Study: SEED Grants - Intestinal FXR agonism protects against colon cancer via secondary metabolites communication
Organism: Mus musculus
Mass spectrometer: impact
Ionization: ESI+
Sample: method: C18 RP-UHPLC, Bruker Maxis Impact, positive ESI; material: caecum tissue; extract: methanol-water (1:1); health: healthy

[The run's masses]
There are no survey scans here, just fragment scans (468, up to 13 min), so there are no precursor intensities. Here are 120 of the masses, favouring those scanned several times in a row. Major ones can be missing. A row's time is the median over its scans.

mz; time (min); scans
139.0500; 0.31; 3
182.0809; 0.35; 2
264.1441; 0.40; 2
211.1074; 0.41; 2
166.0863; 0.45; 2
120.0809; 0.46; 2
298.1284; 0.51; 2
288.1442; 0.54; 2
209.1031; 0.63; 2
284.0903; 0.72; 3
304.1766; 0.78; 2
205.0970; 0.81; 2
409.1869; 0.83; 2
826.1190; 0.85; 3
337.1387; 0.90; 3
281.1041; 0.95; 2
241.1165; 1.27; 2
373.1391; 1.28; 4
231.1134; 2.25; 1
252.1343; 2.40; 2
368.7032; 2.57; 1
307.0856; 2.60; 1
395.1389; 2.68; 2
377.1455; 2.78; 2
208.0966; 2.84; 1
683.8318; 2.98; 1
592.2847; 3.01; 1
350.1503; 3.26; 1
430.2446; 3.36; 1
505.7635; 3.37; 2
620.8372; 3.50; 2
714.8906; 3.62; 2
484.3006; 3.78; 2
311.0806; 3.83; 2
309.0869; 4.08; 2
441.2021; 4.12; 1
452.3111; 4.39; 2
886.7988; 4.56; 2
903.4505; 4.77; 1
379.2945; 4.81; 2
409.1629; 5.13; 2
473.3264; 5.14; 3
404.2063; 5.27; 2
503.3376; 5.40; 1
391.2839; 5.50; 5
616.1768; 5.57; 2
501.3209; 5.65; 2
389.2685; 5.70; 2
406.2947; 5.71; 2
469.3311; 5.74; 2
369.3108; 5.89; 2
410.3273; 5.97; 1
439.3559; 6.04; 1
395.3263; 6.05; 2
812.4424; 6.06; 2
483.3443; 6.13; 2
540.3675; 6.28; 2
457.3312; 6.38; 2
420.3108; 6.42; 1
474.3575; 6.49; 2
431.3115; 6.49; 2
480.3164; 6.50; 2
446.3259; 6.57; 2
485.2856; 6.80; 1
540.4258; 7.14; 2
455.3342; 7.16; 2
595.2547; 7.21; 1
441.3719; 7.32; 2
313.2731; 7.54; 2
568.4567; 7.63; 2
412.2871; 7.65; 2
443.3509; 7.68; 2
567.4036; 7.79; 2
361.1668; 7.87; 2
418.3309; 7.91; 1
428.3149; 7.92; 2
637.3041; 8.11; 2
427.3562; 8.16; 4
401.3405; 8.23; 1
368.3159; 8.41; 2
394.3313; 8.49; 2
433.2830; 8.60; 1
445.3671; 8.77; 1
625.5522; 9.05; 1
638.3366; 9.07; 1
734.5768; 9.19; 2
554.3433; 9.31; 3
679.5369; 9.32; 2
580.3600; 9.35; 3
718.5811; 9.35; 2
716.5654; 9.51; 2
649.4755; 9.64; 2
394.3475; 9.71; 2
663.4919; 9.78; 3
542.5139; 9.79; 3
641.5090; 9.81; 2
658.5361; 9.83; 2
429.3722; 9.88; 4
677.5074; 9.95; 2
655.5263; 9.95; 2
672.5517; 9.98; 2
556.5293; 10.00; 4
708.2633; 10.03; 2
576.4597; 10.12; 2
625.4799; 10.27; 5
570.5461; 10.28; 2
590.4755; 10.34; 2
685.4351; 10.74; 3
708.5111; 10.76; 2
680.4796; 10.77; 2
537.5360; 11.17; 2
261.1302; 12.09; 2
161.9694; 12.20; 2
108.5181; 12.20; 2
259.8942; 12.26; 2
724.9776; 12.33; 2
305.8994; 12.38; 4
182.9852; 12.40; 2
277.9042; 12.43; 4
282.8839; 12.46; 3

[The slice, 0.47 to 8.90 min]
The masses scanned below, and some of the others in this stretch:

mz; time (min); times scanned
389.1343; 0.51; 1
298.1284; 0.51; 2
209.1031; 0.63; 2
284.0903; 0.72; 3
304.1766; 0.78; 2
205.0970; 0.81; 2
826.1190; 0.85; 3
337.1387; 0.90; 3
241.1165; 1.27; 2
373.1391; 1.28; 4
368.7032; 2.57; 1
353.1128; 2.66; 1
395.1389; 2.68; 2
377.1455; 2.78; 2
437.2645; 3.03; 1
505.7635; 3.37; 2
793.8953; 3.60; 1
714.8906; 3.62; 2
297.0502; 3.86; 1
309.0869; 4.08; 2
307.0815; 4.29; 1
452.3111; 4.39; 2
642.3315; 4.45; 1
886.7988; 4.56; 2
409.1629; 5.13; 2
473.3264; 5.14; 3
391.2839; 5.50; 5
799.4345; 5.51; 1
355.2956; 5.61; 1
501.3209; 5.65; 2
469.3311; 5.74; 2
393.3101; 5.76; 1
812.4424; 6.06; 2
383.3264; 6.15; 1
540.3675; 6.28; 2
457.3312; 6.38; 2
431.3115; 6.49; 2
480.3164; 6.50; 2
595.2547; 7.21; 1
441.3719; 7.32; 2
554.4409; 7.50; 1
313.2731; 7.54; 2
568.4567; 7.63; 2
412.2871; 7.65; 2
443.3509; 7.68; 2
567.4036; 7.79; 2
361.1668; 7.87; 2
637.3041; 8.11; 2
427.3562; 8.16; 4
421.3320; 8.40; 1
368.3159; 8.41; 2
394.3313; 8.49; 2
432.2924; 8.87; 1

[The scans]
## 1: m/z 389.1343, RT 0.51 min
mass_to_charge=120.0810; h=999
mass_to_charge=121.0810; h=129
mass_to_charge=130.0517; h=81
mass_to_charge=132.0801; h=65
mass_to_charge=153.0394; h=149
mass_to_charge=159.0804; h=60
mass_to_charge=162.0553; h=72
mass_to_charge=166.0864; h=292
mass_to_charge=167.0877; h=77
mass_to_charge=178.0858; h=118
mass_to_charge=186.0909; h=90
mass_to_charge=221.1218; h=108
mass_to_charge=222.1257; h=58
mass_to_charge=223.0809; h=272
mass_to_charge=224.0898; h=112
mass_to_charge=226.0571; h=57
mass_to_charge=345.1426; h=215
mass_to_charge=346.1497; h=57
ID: Candidate ion formulas, none certain: C19H21N2O7+ 0.69. The first would be C19H20N2O7 as [M+H]+. Assuming C19H21N2O7+: fragment formulas: 345.1426 C18H21N2O5+, 223.0809 C8H15O7+, 186.0909 C12H12NO+, 178.0858 C10H12NO2+, 166.0864 C9H12NO2+, 162.0553 C9H8NO2+, 159.0804 C11H11O+, 153.0394 C4H9O6+, 132.0801 C9H10N+, 120.0810 C8H10N+. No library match.

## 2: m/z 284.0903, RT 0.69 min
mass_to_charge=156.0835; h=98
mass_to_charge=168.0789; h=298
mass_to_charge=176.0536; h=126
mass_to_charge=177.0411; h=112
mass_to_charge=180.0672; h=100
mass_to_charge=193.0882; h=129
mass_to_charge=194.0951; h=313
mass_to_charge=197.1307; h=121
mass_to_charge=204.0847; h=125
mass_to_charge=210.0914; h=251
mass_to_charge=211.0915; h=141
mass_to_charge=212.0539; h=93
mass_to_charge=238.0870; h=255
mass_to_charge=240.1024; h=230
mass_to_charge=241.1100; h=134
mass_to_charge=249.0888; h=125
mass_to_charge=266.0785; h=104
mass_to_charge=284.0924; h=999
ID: Best ion formula, uncertain: C16H14NO4+. A better scan would help confirm this.

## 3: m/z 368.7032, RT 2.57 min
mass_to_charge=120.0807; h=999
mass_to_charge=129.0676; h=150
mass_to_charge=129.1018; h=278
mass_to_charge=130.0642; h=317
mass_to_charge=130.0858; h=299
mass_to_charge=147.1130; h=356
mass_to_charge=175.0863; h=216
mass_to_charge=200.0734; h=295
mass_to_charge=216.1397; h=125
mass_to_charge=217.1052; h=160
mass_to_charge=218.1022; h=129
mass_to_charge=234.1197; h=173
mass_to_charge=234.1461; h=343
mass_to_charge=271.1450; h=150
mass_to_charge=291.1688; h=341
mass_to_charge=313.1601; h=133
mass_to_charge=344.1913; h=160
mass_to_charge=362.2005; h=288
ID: Fragments with one fitting formula: 147.1130 C6H15N2O2+, 130.0642 C9H8N+, 120.0807 C8H10N+. Often a marker: 130.0642 (indole methylene), 120.0807 (phenylalanine immonium); isomers are possible. No formula scored well. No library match.

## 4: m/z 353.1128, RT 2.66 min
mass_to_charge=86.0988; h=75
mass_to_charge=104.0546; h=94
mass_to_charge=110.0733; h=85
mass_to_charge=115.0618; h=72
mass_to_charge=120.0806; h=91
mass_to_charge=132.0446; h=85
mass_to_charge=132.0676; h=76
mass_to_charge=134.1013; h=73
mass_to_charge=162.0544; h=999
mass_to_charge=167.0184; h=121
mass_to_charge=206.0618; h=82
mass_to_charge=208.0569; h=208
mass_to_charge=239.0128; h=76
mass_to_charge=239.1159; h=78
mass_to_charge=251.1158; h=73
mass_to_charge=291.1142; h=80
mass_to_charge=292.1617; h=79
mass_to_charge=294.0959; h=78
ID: Best ion formula, uncertain: C19H17N2O5+.
Peak formulas, by exact mass:
120.0806: C8H10N+
132.0446: C8H6NO+
162.0544: C9H8NO2+ (loss of C10H9NO3)

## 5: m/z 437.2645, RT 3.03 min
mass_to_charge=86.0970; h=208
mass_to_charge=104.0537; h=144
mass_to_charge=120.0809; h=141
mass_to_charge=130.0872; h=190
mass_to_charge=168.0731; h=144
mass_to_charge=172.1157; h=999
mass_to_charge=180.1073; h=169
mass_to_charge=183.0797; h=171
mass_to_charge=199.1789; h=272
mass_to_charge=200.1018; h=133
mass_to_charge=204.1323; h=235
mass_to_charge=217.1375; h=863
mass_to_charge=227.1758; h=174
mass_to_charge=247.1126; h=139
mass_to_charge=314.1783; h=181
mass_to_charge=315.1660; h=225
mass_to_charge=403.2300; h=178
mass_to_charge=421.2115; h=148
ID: Fragments with one fitting formula: 120.0809 C8H10N+, 86.0970 C5H12N+. Often a marker: 86.0970 (leucine or isoleucine immonium); isomers are possible. No formula scored well. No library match.

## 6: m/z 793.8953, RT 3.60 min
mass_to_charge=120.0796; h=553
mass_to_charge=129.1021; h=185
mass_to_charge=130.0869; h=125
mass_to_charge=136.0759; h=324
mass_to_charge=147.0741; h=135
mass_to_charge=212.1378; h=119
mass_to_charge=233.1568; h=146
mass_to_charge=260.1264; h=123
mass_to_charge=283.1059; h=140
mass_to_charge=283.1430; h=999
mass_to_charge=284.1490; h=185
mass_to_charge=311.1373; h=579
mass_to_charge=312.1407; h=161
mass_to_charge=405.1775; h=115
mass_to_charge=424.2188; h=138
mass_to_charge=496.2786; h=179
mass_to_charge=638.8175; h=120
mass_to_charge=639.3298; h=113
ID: Fragments with one fitting formula: 136.0759 C8H10NO+, 130.0869 C6H12NO2+, 129.1021 C6H13N2O+. Often a marker: 136.0759 (tyrosine immonium); isomers are possible. No formula scored well. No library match.

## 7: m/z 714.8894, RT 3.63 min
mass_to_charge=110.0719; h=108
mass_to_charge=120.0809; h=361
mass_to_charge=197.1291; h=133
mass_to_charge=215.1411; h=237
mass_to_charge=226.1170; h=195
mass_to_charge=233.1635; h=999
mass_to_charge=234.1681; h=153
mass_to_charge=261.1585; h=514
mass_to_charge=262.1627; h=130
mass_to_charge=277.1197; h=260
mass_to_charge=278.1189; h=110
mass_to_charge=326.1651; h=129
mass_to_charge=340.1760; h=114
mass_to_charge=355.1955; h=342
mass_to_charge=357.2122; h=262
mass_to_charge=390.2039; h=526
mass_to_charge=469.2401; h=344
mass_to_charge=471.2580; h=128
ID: Fragments with one fitting formula: 120.0809 C8H10N+. Often a marker: 120.0809 (phenylalanine immonium); isomers are possible. No formula scored well. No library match.

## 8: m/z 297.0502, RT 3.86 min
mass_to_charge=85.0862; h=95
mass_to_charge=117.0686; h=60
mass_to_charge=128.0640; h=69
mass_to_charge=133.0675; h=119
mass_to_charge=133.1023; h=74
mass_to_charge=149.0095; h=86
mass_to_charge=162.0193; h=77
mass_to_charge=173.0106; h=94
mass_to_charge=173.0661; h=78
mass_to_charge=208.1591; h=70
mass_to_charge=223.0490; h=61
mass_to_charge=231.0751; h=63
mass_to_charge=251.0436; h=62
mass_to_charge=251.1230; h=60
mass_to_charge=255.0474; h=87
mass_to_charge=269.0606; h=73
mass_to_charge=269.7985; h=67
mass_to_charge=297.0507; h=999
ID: Best ion formula, uncertain: C15H9N2O5+. A better scan would help confirm this.

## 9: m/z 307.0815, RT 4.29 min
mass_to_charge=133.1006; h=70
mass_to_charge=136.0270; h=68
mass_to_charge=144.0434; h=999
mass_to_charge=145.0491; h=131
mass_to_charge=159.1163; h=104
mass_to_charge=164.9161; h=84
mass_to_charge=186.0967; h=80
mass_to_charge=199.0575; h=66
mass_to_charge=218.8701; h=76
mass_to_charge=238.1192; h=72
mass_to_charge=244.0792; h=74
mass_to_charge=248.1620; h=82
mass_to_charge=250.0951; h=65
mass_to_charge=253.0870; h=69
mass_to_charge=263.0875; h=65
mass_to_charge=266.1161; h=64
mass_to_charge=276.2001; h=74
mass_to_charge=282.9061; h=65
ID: Fragments with one fitting formula: 133.1006 C10H13+. Candidate ion formulas, none certain: C12H17N2NaO4P+ 0.09. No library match.

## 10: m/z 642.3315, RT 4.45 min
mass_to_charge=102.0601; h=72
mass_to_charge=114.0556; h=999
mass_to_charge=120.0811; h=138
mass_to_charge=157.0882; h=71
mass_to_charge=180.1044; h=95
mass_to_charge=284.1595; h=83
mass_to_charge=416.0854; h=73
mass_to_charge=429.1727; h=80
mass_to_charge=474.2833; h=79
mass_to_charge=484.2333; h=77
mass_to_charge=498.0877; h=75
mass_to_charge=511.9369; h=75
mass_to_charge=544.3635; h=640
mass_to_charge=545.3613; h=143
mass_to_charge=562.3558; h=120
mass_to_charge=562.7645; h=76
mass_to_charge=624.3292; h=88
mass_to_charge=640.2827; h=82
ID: Fragments with one fitting formula: 120.0811 C8H10N+, 114.0556 C5H8NO2+. No formula scored well. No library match.

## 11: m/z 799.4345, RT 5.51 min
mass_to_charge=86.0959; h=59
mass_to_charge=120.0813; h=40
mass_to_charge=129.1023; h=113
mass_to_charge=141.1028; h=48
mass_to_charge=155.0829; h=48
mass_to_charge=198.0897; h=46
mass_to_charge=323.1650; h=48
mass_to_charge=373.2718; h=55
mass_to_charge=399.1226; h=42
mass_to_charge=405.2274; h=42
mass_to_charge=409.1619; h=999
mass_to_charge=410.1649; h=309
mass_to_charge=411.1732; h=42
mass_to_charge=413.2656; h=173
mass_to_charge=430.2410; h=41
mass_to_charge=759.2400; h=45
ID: Fragments with one fitting formula: 129.1023 C6H13N2O+, 86.0959 C5H12N+. No formula scored well. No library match.

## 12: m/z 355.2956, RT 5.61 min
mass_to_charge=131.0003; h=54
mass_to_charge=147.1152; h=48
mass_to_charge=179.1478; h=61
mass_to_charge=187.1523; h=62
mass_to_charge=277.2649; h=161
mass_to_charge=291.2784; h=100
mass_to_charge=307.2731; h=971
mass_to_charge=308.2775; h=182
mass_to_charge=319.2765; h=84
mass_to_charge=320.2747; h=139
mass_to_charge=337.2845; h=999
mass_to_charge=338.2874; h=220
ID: Likely formula C20H38N2O3 ([M+H]+, ion C20H39N2O3+).
Peak formulas, by exact mass:
277.2649: C18H33N2+ (loss of C2H6O3)
291.2784: C19H35N2+ (loss of CH2O2 + H2O)
307.2731: C19H35N2O+ (loss of CH4O2)
337.2845: C20H37N2O2+ (loss of H2O)

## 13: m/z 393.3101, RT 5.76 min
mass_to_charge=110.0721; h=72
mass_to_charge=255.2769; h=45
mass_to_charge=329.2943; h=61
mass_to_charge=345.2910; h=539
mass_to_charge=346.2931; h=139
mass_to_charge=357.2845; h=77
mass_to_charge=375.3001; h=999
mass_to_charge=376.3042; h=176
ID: Precursor loses H2O to 375.3001. Candidate ion formulas, none certain: C23H41N2O3+ 0.96. The first would be C23H40N2O3 as [M+H]+. Assuming C23H41N2O3+: assigned product ions: 375.3001 C23H39N2O2+, 345.2910 C22H37N2O+, 329.2943 C22H37N2+. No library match.

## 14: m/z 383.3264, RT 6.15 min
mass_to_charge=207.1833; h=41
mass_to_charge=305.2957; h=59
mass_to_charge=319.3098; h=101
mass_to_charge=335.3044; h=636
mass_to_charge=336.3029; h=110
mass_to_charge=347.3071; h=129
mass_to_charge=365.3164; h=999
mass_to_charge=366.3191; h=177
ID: Likely formula C22H42N2O3 ([M+H]+, ion C22H43N2O3+).
Peak formulas, by exact mass:
305.2957: C20H37N2+ (loss of C2H6O3)
319.3098: C21H39N2+ (loss of CH2O2 + H2O)
335.3044: C21H39N2O+ (loss of CH4O2)
365.3164: C22H41N2O2+ (loss of H2O)

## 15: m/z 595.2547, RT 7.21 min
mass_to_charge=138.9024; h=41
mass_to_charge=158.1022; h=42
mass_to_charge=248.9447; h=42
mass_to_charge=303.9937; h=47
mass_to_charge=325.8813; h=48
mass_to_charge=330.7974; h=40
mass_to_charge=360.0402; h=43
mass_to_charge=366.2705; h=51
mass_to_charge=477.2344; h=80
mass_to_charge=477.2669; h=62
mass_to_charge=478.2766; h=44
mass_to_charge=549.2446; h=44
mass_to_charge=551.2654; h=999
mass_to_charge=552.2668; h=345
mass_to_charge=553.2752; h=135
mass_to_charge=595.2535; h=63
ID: Best ion formula, uncertain: C34H35N4O6+.
Peak formulas, by exact mass:
551.2654: C33H35N4O4+ (loss of CO2)
595.2535: precursor
Structure candidates for C34H34N4O6 [M+H]+, most likely first:
C=Cc1c(C)c2cc3nc(c(CC(=O)O)c4nc(cc5[nH]c(cc1[nH]2)c(C)c5CC)C(C)=C4C(=O)O)C(CCC(=O)O)=C3C 0.23
none of these 0.77

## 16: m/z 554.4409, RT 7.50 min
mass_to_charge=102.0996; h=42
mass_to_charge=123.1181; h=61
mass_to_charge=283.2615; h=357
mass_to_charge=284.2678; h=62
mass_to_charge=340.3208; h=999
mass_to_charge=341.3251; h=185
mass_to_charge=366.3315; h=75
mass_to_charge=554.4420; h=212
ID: Composition C32H60NO6+; not identified further. Class: Fatty Acyls. A better scan would help confirm this.
Peak formulas, by exact mass:
283.2615: C18H35O2+
340.3208: C21H42NO2+
554.4420: precursor

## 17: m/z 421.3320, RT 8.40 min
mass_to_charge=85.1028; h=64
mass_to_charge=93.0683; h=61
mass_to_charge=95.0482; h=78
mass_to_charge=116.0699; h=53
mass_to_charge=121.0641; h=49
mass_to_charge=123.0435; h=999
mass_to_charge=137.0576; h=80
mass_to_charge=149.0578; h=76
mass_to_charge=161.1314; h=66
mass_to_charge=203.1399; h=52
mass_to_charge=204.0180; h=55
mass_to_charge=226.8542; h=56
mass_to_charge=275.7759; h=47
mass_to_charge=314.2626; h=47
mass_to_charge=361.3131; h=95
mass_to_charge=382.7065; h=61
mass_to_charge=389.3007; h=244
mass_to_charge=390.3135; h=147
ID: Best ion formula, uncertain: C26H45O4+.
Peak formulas, by exact mass:
95.0482: C6H7O+
121.0641: C8H9O+
123.0435: C7H7O2+
161.1314: C12H17+
390.3135: C25H42O3+•

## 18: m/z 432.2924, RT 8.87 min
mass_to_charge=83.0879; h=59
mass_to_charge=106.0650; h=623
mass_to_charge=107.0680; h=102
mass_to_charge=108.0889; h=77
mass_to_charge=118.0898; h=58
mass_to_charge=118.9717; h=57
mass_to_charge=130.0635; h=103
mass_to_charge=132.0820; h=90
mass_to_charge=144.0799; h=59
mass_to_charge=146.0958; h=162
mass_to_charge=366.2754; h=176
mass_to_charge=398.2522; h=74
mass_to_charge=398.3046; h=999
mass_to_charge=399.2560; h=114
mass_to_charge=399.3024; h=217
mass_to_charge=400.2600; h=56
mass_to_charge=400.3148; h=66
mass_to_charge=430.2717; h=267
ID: Precursor loses H2S to 398.3046. Fragments with one fitting formula: 146.0958 C10H12N+, 144.0799 C10H10N+, 106.0650 C7H8N+. Candidate ion formulas, none certain: C26H42NO2S+ 0.10. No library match.

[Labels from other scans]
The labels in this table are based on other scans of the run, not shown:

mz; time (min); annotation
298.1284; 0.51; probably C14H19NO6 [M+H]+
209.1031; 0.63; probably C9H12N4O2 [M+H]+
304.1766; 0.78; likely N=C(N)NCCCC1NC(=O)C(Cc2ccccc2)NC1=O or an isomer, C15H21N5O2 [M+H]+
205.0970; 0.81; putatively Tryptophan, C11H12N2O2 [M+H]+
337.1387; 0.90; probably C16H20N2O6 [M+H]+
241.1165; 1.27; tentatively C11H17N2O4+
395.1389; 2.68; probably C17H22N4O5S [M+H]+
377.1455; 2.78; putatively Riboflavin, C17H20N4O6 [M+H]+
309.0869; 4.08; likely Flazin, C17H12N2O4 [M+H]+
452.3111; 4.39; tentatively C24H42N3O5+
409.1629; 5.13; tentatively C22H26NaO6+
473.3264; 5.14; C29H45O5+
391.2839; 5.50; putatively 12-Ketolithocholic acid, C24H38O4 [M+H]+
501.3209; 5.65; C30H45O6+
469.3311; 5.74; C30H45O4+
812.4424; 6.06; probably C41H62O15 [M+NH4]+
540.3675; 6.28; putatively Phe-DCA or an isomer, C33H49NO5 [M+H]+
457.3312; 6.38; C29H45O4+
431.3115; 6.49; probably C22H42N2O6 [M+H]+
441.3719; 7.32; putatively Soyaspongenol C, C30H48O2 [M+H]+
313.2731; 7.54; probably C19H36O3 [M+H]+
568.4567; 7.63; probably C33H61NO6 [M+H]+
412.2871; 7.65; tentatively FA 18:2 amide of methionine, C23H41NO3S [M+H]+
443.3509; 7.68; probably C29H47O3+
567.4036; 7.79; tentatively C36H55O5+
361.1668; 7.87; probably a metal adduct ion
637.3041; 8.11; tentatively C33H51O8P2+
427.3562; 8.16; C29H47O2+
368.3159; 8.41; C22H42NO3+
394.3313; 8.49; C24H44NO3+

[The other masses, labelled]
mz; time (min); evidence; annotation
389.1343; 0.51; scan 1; no label
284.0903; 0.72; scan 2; tentatively C16H14NO4+
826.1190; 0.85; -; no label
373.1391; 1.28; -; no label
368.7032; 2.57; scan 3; no label
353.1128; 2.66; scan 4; tentatively C19H17N2O5+
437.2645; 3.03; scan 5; no label
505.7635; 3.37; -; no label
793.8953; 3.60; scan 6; no label
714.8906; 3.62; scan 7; no label
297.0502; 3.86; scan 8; tentatively C15H9N2O5+
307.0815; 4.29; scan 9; no label
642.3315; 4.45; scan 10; no label
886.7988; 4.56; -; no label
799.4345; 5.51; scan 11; no label
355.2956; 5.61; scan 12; probably C20H38N2O3 [M+H]+
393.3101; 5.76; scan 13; no label
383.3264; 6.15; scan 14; probably C22H42N2O3 [M+H]+
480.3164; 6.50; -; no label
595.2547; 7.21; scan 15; tentatively C34H35N4O6+
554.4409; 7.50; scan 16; probably C32H60NO6+
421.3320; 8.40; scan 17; tentatively C26H45O4+
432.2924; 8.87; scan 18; no label